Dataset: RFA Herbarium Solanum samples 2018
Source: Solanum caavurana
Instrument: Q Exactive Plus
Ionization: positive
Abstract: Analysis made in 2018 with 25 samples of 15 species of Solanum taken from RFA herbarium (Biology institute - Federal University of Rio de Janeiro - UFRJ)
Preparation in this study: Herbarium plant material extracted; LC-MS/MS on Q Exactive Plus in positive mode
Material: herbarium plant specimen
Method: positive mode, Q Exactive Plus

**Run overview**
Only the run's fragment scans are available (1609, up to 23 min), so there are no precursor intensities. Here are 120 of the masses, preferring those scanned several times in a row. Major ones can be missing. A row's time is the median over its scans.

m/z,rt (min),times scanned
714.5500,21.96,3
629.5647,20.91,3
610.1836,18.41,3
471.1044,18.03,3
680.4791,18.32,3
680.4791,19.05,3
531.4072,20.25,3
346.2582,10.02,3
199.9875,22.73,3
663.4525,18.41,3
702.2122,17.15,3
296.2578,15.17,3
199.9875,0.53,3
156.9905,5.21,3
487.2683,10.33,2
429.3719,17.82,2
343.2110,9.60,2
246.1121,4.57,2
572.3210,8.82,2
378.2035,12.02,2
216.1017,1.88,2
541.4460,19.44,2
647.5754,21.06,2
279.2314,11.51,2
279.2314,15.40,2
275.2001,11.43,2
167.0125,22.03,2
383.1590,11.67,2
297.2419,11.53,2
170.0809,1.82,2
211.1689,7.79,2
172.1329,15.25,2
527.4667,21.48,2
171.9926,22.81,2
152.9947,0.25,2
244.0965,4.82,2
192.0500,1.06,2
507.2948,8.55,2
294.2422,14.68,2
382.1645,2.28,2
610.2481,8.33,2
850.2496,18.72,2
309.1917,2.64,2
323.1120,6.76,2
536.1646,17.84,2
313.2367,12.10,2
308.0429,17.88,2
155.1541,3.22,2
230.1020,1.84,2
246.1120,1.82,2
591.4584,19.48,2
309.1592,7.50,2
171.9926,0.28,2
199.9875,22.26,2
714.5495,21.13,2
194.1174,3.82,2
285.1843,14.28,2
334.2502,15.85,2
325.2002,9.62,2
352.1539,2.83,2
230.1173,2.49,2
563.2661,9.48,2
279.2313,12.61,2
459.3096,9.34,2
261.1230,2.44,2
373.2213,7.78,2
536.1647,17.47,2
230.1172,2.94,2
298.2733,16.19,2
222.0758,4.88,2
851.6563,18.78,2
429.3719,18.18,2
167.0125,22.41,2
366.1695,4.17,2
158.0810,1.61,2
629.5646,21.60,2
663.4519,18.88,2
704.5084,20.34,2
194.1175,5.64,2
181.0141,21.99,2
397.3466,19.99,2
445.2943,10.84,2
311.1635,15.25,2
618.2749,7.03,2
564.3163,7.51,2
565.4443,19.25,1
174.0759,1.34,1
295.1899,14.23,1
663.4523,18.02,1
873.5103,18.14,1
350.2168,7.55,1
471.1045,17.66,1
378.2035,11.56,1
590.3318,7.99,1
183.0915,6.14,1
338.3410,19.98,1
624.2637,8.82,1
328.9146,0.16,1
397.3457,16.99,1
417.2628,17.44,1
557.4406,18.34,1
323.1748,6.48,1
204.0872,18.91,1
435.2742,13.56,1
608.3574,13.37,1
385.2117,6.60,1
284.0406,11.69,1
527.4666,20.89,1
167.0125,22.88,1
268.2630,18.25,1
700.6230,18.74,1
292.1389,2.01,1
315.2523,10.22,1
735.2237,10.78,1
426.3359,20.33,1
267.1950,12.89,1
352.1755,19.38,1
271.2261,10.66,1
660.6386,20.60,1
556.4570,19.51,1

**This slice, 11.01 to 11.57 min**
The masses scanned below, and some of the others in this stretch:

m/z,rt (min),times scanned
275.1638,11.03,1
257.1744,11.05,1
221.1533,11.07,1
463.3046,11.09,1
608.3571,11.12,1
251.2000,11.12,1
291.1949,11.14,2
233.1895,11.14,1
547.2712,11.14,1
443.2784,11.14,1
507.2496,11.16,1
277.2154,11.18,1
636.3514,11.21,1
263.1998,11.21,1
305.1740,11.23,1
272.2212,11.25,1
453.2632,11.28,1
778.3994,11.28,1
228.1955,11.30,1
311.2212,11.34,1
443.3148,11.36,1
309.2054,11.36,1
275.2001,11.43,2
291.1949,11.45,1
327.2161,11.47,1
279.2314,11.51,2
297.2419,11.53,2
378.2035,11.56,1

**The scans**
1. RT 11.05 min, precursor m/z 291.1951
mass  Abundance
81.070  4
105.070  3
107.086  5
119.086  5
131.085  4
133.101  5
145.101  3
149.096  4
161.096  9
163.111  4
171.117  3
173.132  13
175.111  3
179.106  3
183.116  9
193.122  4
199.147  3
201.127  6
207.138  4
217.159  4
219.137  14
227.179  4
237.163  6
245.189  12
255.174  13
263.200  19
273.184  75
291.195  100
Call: The ion is C18H27O3+. Estimated probability 1.00.
Possible structures for C18H28O4 [M+H-H2O]+ (probability):
CCC(=O)C=CC1CCC(O)C1CC=CCCCCC(=O)O 0.08
none of these 0.92
Fragment ions:
81.070 C6H9+
105.070 C8H9+
107.086 C8H11+
119.086 C9H11+
131.085 C10H11+
133.101 C10H13+
145.101 C11H13+
149.096 C10H13O+
161.096 C11H13O+
163.111 C11H15O+
171.117 C13H15+
173.132 C13H17+
175.111 C12H15O+
193.122 C12H17O2+ (loss of C6H10O)
201.127 C14H17O+ (loss of C4H10O2)
207.138 C13H19O2+ (loss of C5H8O)
217.159 C15H21O+ (loss of C3H6O2)
219.137 C14H19O2+ (loss of C4H8O)
227.179 C17H23+ (loss of CH2O2 + H2O)
237.163 C18H21+ (loss of 3 H2O)
245.189 C17H25O+ (loss of CH2O2)
255.174 C18H23O+ (loss of 2 H2O)
263.200 C17H27O2+ (loss of CO)
273.184 C18H25O2+ (loss of H2O)
291.195 C18H27O3+ precursor

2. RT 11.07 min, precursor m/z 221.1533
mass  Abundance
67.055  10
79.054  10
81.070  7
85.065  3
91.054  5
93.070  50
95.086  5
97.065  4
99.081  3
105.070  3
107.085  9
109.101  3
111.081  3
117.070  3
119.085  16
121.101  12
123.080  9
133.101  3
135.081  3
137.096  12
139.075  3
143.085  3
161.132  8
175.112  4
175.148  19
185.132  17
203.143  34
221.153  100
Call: The ion is C14H21O2+. Estimated probability 1.00.
Fragment ions:
67.055 C5H7+
79.054 C6H7+
81.070 C6H9+
85.065 C5H9O+
91.054 C7H7+
93.070 C7H9+
95.086 C7H11+
97.065 C6H9O+
99.081 C6H11O+
105.070 C8H9+
107.085 C8H11+
109.101 C8H13+
111.081 C7H11O+
117.070 C9H9+
119.085 C9H11+
121.101 C9H13+
123.080 C8H11O+ (loss of C6H10O)
133.101 C10H13+ (loss of C4H8O2)
135.081 C9H11O+ (loss of C5H10O)
137.096 C9H13O+ (loss of C5H8O)
139.075 C8H11O2+ (loss of C6H10)
143.085 C11H11+
161.132 C12H17+ (loss of C2H4O2)
175.112 C12H15O+ (loss of C2H6O)
175.148 C13H19+ (loss of CH2O2)
185.132 C14H17+ (loss of 2 H2O)
203.143 C14H19O+ (loss of H2O)
221.153 C14H21O2+ precursor

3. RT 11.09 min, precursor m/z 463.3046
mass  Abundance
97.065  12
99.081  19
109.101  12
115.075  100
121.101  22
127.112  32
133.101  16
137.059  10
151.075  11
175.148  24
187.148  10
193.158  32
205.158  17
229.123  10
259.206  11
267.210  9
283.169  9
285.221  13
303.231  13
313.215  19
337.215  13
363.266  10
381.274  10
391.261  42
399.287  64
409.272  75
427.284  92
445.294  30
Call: The ion is C27H43O6+. Estimated probability 0.99.
Fragment ions:
97.065 C6H9O+
99.081 C6H11O+
109.101 C8H13+
115.075 C6H11O2+
121.101 C9H13+
127.112 C8H15O+
133.101 C10H13+
137.059 C8H9O2+
151.075 C9H11O2+
175.148 C13H19+
187.148 C14H19+
193.158 C13H21O+
205.158 C14H21O+
229.123 C15H17O2+
259.206 C18H27O+
267.210 C20H27+
285.221 C20H29O+
303.231 C20H31O2+
427.284 C27H39O4+ (loss of 2 H2O)
445.294 C27H41O5+ (loss of H2O)

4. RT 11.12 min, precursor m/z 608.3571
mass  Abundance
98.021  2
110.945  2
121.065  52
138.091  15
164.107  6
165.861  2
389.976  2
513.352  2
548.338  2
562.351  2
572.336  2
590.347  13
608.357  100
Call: Precursor ion composition C36H50NO7+; no structure assigned.
Fragment ions:
121.065 C8H9O+
138.091 C8H12NO+
164.107 C10H14NO+
572.336 C36H46NO5+ (loss of 2 H2O)
590.347 C36H48NO6+ (loss of H2O)
608.357 C36H50NO7+ precursor

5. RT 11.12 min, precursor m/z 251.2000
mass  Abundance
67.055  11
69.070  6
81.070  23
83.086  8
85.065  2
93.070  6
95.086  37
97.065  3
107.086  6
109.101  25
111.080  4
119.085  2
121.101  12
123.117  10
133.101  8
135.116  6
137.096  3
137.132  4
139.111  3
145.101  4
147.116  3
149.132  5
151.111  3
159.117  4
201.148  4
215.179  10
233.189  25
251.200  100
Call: The ion is C16H27O2+. Estimated probability 1.00.
Fragment ions:
67.055 C5H7+
69.070 C5H9+
81.070 C6H9+
83.086 C6H11+
85.065 C5H9O+
93.070 C7H9+
95.086 C7H11+
97.065 C6H9O+
107.086 C8H11+
109.101 C8H13+
111.080 C7H11O+
119.085 C9H11+
121.101 C9H13+
123.117 C9H15+
133.101 C10H13+
135.116 C10H15+
137.096 C9H13O+
137.132 C10H17+
139.111 C9H15O+
147.116 C11H15+
149.132 C11H17+
151.111 C10H15O+
215.179 C16H23+ (loss of 2 H2O)
233.189 C16H25O+ (loss of H2O)
251.200 C16H27O2+ precursor

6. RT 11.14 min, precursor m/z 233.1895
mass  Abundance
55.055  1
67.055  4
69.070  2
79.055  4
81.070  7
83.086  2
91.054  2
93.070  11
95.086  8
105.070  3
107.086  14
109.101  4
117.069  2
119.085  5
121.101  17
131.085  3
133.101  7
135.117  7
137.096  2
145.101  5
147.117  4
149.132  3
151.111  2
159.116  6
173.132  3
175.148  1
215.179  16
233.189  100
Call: The ion is C16H25O+. Estimated probability 1.00.
Fragment ions:
55.055 C4H7+
67.055 C5H7+
69.070 C5H9+
79.055 C6H7+
81.070 C6H9+
83.086 C6H11+
91.054 C7H7+
93.070 C7H9+
95.086 C7H11+
105.070 C8H9+
107.086 C8H11+
109.101 C8H13+
117.069 C9H9+
119.085 C9H11+
121.101 C9H13+
131.085 C10H11+
133.101 C10H13+
135.117 C10H15+ (loss of C6H10O)
137.096 C9H13O+ (loss of C7H12)
145.101 C11H13+ (loss of C5H12O)
147.117 C11H15+ (loss of C5H10O)
149.132 C11H17+ (loss of C5H8O)
151.111 C10H15O+ (loss of C6H10)
159.116 C12H15+ (loss of C4H10O)
173.132 C13H17+ (loss of C3H8O)
175.148 C13H19+ (loss of C3H6O)
215.179 C16H23+ (loss of H2O)
233.189 C16H25O+ precursor

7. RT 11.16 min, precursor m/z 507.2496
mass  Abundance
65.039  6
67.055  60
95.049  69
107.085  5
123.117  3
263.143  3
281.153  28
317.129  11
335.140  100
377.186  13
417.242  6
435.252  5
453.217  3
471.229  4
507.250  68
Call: Small ions: 107.085 C8H11+, 95.049 C6H7O+.

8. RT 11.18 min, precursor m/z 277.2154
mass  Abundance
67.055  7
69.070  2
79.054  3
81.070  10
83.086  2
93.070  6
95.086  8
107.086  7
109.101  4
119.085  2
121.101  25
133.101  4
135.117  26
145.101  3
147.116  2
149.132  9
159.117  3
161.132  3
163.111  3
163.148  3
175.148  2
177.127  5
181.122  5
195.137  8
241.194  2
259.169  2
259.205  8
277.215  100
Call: The ion is C18H29O2+. Estimated probability 1.00.
Fragment ions:
67.055 C5H7+
69.070 C5H9+
79.054 C6H7+
81.070 C6H9+
83.086 C6H11+
93.070 C7H9+
95.086 C7H11+
107.086 C8H11+
109.101 C8H13+
119.085 C9H11+
121.101 C9H13+
133.101 C10H13+
135.117 C10H15+
145.101 C11H13+
147.116 C11H15+
149.132 C11H17+
159.117 C12H15+
161.132 C12H17+
163.111 C11H15O+
163.148 C12H19+
175.148 C13H19+
177.127 C12H17O+
181.122 C11H17O2+ (loss of C7H12)
195.137 C12H19O2+ (loss of C6H10)
241.194 C18H25+ (loss of 2 H2O)
259.205 C18H27O+ (loss of H2O)
277.215 C18H29O2+ precursor

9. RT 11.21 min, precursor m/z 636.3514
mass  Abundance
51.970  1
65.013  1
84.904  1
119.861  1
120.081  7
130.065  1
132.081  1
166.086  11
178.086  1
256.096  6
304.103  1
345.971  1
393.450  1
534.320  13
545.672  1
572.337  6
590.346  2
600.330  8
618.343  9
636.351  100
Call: Precursor loses H2O to 618.343, 2 H2O to 600.330, CH2O2 to 590.346. Ranked ion formulas (unconfirmed): C37H50NO8+, score 0.88. Under C37H50NO8+: assigned ions: 618.343 C37H48NO7+, 600.330 C37H46NO6+, 590.346 C36H48NO6+, 572.337 C36H46NO5+, 534.320 C33H44NO5+, 304.103 C12H18NO8+, 256.096 C15H14NO3+, 178.086 C10H12NO2+, 166.086 C9H12NO2+, 132.081 C9H10N+, 130.065 C9H8N+, 120.081 C8H10N+.

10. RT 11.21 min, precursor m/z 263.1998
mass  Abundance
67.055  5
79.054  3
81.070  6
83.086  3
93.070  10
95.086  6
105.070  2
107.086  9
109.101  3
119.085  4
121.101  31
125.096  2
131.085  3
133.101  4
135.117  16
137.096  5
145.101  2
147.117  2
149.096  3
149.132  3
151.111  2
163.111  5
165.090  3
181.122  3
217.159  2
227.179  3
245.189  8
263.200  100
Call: The ion is C17H27O2+. Estimated probability 1.00.
Fragment ions:
67.055 C5H7+
79.054 C6H7+
81.070 C6H9+
83.086 C6H11+
93.070 C7H9+
95.086 C7H11+
105.070 C8H9+
107.086 C8H11+
109.101 C8H13+
119.085 C9H11+
121.101 C9H13+
125.096 C8H13O+
131.085 C10H11+
133.101 C10H13+
135.117 C10H15+
137.096 C9H13O+
145.101 C11H13+
147.117 C11H15+
149.096 C10H13O+
149.132 C11H17+
151.111 C10H15O+
163.111 C11H15O+
165.090 C10H13O2+ (loss of C7H14)
181.122 C11H17O2+ (loss of C6H10)
217.159 C15H21O+ (loss of C2H6O)
227.179 C17H23+ (loss of 2 H2O)
245.189 C17H25O+ (loss of H2O)
263.200 C17H27O2+ precursor

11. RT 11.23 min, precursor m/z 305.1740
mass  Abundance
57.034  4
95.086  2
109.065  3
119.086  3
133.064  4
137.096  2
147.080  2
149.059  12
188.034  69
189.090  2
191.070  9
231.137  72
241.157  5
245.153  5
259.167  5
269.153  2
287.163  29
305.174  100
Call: Ion C18H25O4+, likely [M+H]+ of C18H24O4; structure open. Estimated probability 0.70.
Fragment ions:
57.034 C3H5O+
109.065 C7H9O+
133.064 C9H9O+
149.059 C9H9O2+
191.070 C11H11O3+
231.137 C15H19O2+ (loss of C3H6O2)
245.153 C16H21O2+ (loss of C2H4O2)
287.163 C18H23O3+ (loss of H2O)
305.174 C18H25O4+ precursor

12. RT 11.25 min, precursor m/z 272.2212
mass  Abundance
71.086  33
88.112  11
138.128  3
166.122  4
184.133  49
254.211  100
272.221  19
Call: Ion C15H30NO3+, likely [M+H]+ of C15H29NO3; structure open. Estimated probability 0.99.
Possible structures for C15H29NO3 [M+H]+ (probability):
CCC(C)CNC(=O)CCCCCCCCC(=O)O (in silico) 0.18
CCCCCNC(=O)CCCCCCCCC(=O)O (in silico) 0.05
none of these 0.77
Fragment ions:
71.086 C5H11+
88.112 C5H14N+
184.133 C10H18NO2+ (loss of C5H12O)
254.211 C15H28NO2+ (loss of H2O)
272.221 C15H30NO3+ precursor

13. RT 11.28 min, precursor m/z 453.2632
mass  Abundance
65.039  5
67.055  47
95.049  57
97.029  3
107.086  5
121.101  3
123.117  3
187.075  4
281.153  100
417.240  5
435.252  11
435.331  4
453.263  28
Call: Ion formula probably C28H37O5+. Estimated probability 0.80.
Fragment ions:
65.039 C5H5+
67.055 C5H7+
95.049 C6H7O+
107.086 C8H11+
281.153 C19H21O2+
435.252 C28H35O4+ (loss of H2O)
453.263 C28H37O5+ precursor

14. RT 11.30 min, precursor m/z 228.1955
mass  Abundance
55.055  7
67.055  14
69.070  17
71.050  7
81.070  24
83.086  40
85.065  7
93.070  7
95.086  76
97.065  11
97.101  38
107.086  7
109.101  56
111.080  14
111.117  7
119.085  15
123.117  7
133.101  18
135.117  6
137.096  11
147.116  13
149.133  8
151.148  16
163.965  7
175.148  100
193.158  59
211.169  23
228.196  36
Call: The ion is C13H26NO2+. Estimated probability 1.00.
Fragment ions:
55.055 C4H7+
67.055 C5H7+
69.070 C5H9+
71.050 C4H7O+
81.070 C6H9+
83.086 C6H11+
85.065 C5H9O+
93.070 C7H9+
95.086 C7H11+
97.065 C6H9O+
97.101 C7H13+
107.086 C8H11+
109.101 C8H13+
111.080 C7H11O+
111.117 C8H15+
119.085 C9H11+
123.117 C9H15+
133.101 C10H13+
135.117 C10H15+
147.116 C11H15+
149.133 C11H17+
151.148 C11H19+ (loss of C2H7NO2)
175.148 C13H19+ (loss of 2 H2O + NH3)
193.158 C13H21O+ (loss of H2O + NH3)
211.169 C13H23O2+ (loss of NH3)
228.196 C13H26NO2+ precursor

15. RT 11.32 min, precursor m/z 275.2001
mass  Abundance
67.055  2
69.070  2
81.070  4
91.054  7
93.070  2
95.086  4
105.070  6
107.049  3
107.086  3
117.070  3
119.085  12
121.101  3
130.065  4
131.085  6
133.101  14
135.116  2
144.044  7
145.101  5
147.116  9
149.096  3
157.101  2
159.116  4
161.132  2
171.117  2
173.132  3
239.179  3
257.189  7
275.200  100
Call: The ion is C18H27O2+. Possibly formed in the source. Estimated probability 1.00.
Fragment ions:
67.055 C5H7+
69.070 C5H9+
81.070 C6H9+
91.054 C7H7+
93.070 C7H9+
95.086 C7H11+
105.070 C8H9+
107.049 C7H7O+
107.086 C8H11+
117.070 C9H9+
119.085 C9H11+
121.101 C9H13+
131.085 C10H11+
133.101 C10H13+
135.116 C10H15+
145.101 C11H13+
147.116 C11H15+
149.096 C10H13O+
157.101 C12H13+
159.116 C12H15+
161.132 C12H17+
171.117 C13H15+
173.132 C13H17+
239.179 C18H23+ (loss of 2 H2O)
257.189 C18H25O+ (loss of H2O)
275.200 C18H27O2+ precursor

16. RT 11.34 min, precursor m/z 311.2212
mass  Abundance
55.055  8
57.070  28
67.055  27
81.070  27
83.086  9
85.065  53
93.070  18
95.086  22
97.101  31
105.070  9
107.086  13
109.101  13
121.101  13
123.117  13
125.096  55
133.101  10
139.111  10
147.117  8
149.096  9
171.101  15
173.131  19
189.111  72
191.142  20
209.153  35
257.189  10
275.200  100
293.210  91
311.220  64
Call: The ion is C18H31O4+. Estimated probability 1.00.
Fragment ions:
55.055 C4H7+
57.070 C4H9+
67.055 C5H7+
81.070 C6H9+
83.086 C6H11+
85.065 C5H9O+
93.070 C7H9+
95.086 C7H11+
97.101 C7H13+
105.070 C8H9+
107.086 C8H11+
109.101 C8H13+
121.101 C9H13+
123.117 C9H15+
125.096 C8H13O+
133.101 C10H13+
139.111 C9H15O+
147.117 C11H15+
149.096 C10H13O+
171.101 C9H15O3+
189.111 C9H17O4+
191.142 C13H19O+
209.153 C13H21O2+
257.189 C18H25O+ (loss of 3 H2O)
275.200 C18H27O2+ (loss of 2 H2O)
293.210 C18H29O3+ (loss of H2O)
311.220 C18H31O4+ precursor

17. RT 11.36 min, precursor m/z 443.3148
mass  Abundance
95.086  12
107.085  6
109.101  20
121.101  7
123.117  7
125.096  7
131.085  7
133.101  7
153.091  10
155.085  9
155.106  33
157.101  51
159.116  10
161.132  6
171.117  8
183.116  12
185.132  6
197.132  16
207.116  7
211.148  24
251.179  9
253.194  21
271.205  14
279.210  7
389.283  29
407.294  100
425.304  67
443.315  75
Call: Ion C28H43O4+, likely [M+H]+ of C28H42O4; structure open. Estimated probability 0.79.
Fragment ions:
95.086 C7H11+
107.085 C8H11+
109.101 C8H13+
121.101 C9H13+
123.117 C9H15+
125.096 C8H13O+
131.085 C10H11+
133.101 C10H13+
153.091 C9H13O2+
155.085 C12H11+
155.106 C9H15O2+
157.101 C12H13+
159.116 C12H15+
161.132 C12H17+
171.117 C13H15+
183.116 C14H15+
185.132 C14H17+
197.132 C15H17+
207.116 C16H15+
211.148 C16H19+
251.179 C19H23+
253.194 C19H25+
271.205 C19H27O+
279.210 C21H27+
389.283 C28H37O+ (loss of 3 H2O)
407.294 C28H39O2+ (loss of 2 H2O)
425.304 C28H41O3+ (loss of H2O)
443.315 C28H43O4+ precursor

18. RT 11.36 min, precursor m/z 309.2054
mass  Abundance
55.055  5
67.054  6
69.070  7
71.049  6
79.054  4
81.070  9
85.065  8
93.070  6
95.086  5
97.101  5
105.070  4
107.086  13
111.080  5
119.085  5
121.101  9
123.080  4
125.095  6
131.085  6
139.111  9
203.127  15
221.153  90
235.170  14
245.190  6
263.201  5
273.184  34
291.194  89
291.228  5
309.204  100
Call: The ion is C18H29O4+. Estimated probability 0.99.
Fragment ions:
55.055 C4H7+
67.054 C5H7+
69.070 C5H9+
71.049 C4H7O+
79.054 C6H7+
81.070 C6H9+
85.065 C5H9O+
93.070 C7H9+
95.086 C7H11+
97.101 C7H13+
105.070 C8H9+
107.086 C8H11+
111.080 C7H11O+
119.085 C9H11+
121.101 C9H13+
123.080 C8H11O+
125.095 C8H13O+
131.085 C10H11+
139.111 C9H15O+
203.127 C10H19O4+
221.153 C14H21O2+ (loss of C4H8O2)
235.170 C15H23O2+ (loss of C3H6O2)
245.190 C17H25O+ (loss of CH2O2 + H2O)
263.201 C17H27O2+ (loss of CH2O2)
273.184 C18H25O2+ (loss of 2 H2O)
291.194 C18H27O3+ (loss of H2O)
309.204 C18H29O4+ precursor

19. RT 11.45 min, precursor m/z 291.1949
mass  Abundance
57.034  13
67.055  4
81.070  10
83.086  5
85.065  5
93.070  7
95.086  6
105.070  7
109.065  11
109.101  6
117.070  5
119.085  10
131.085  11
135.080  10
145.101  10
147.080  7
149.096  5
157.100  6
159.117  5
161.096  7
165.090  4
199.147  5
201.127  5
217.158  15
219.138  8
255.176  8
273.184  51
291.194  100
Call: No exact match. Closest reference: FA 18:2;O3 ([M+H-2H2O]+ 293.2111), shifted by -2.0157 (-H2). 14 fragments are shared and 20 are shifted. Ion formula C18H27O3+. Treat the relationship as a lead only.
Fragment ions:
67.055 C5H7+
81.070 C6H9+
83.086 C6H11+
93.070 C7H9+
95.086 C7H11+
105.070 C8H9+
109.065 C7H9O+
109.101 C8H13+
117.070 C9H9+
119.085 C9H11+
131.085 C10H11+
135.080 C9H11O+
145.101 C11H13+
147.080 C10H11O+
149.096 C10H13O+
157.100 C12H13+
159.117 C12H15+
161.096 C11H13O+
273.184 C18H25O2+ (loss of H2O)
291.194 C18H27O3+ precursor

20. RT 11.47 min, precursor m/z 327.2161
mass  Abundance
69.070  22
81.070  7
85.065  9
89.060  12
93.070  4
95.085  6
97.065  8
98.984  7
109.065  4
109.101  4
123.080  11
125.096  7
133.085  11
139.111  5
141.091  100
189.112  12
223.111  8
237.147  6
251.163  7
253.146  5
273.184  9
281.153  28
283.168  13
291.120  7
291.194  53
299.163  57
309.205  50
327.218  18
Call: The ion is C18H31O5+. Estimated probability 0.93.
Fragment ions:
69.070 C5H9+
81.070 C6H9+
85.065 C5H9O+
93.070 C7H9+
95.085 C7H11+
97.065 C6H9O+
123.080 C8H11O+
125.096 C8H13O+
139.111 C9H15O+
141.091 C8H13O2+
189.112 C9H17O4+
237.147 C14H21O3+ (loss of C4H10O2)
251.163 C15H23O3+ (loss of C3H8O2)
291.194 C18H27O3+ (loss of 2 H2O)
309.205 C18H29O4+ (loss of H2O)
327.218 C18H31O5+ precursor

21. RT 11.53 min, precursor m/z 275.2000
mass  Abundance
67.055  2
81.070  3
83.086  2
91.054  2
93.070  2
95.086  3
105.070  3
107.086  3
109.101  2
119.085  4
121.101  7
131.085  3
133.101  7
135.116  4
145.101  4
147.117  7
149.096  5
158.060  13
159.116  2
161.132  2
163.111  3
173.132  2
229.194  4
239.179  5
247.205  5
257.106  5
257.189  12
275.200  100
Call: The ion is C18H27O2+. Possibly formed in the source. Estimated probability 1.00.
Fragment ions:
67.055 C5H7+
81.070 C6H9+
83.086 C6H11+
91.054 C7H7+
93.070 C7H9+
95.086 C7H11+
105.070 C8H9+
107.086 C8H11+
109.101 C8H13+
119.085 C9H11+
121.101 C9H13+
131.085 C10H11+
133.101 C10H13+
135.116 C10H15+
145.101 C11H13+
147.117 C11H15+
149.096 C10H13O+
159.116 C12H15+
161.132 C12H17+
163.111 C11H15O+
173.132 C13H17+
229.194 C17H25+ (loss of CH2O2)
239.179 C18H23+ (loss of 2 H2O)
247.205 C17H27O+ (loss of CO)
257.189 C18H25O+ (loss of H2O)
275.200 C18H27O2+ precursor

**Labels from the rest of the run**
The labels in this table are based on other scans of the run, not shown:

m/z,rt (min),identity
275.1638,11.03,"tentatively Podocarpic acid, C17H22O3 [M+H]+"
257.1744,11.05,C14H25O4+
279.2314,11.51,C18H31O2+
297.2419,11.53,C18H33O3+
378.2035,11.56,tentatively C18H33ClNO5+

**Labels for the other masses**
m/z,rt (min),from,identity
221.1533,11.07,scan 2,C14H21O2+
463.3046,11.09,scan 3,C27H43O6+
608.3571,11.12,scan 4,C36H50NO7+
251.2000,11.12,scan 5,C16H27O2+
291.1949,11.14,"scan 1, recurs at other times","C18H27O3+ (perhaps background, or a peak's tail)"
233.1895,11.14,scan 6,C16H25O+
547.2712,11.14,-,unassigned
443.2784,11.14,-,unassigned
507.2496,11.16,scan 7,unassigned
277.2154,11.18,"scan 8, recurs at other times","C18H29O2+ (perhaps background, or a peak's tail)"
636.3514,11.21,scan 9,unassigned
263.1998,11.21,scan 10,C17H27O2+
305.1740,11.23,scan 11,probably C18H24O4 [M+H]+
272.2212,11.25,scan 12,probably C15H29NO3 [M+H]+
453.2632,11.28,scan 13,tentatively C28H37O5+
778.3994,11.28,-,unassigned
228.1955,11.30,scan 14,C13H26NO2+
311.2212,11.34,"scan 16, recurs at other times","C18H31O4+ (perhaps background, or a peak's tail)"
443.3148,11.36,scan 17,probably C28H42O4 [M+H]+
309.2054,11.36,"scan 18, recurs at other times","C18H29O4+ (perhaps background, or a peak's tail)"
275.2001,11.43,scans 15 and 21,C18H27O2+
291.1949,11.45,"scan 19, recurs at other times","C18H27O3+ (perhaps background, or a peak's tail)"
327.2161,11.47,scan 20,C18H31O5+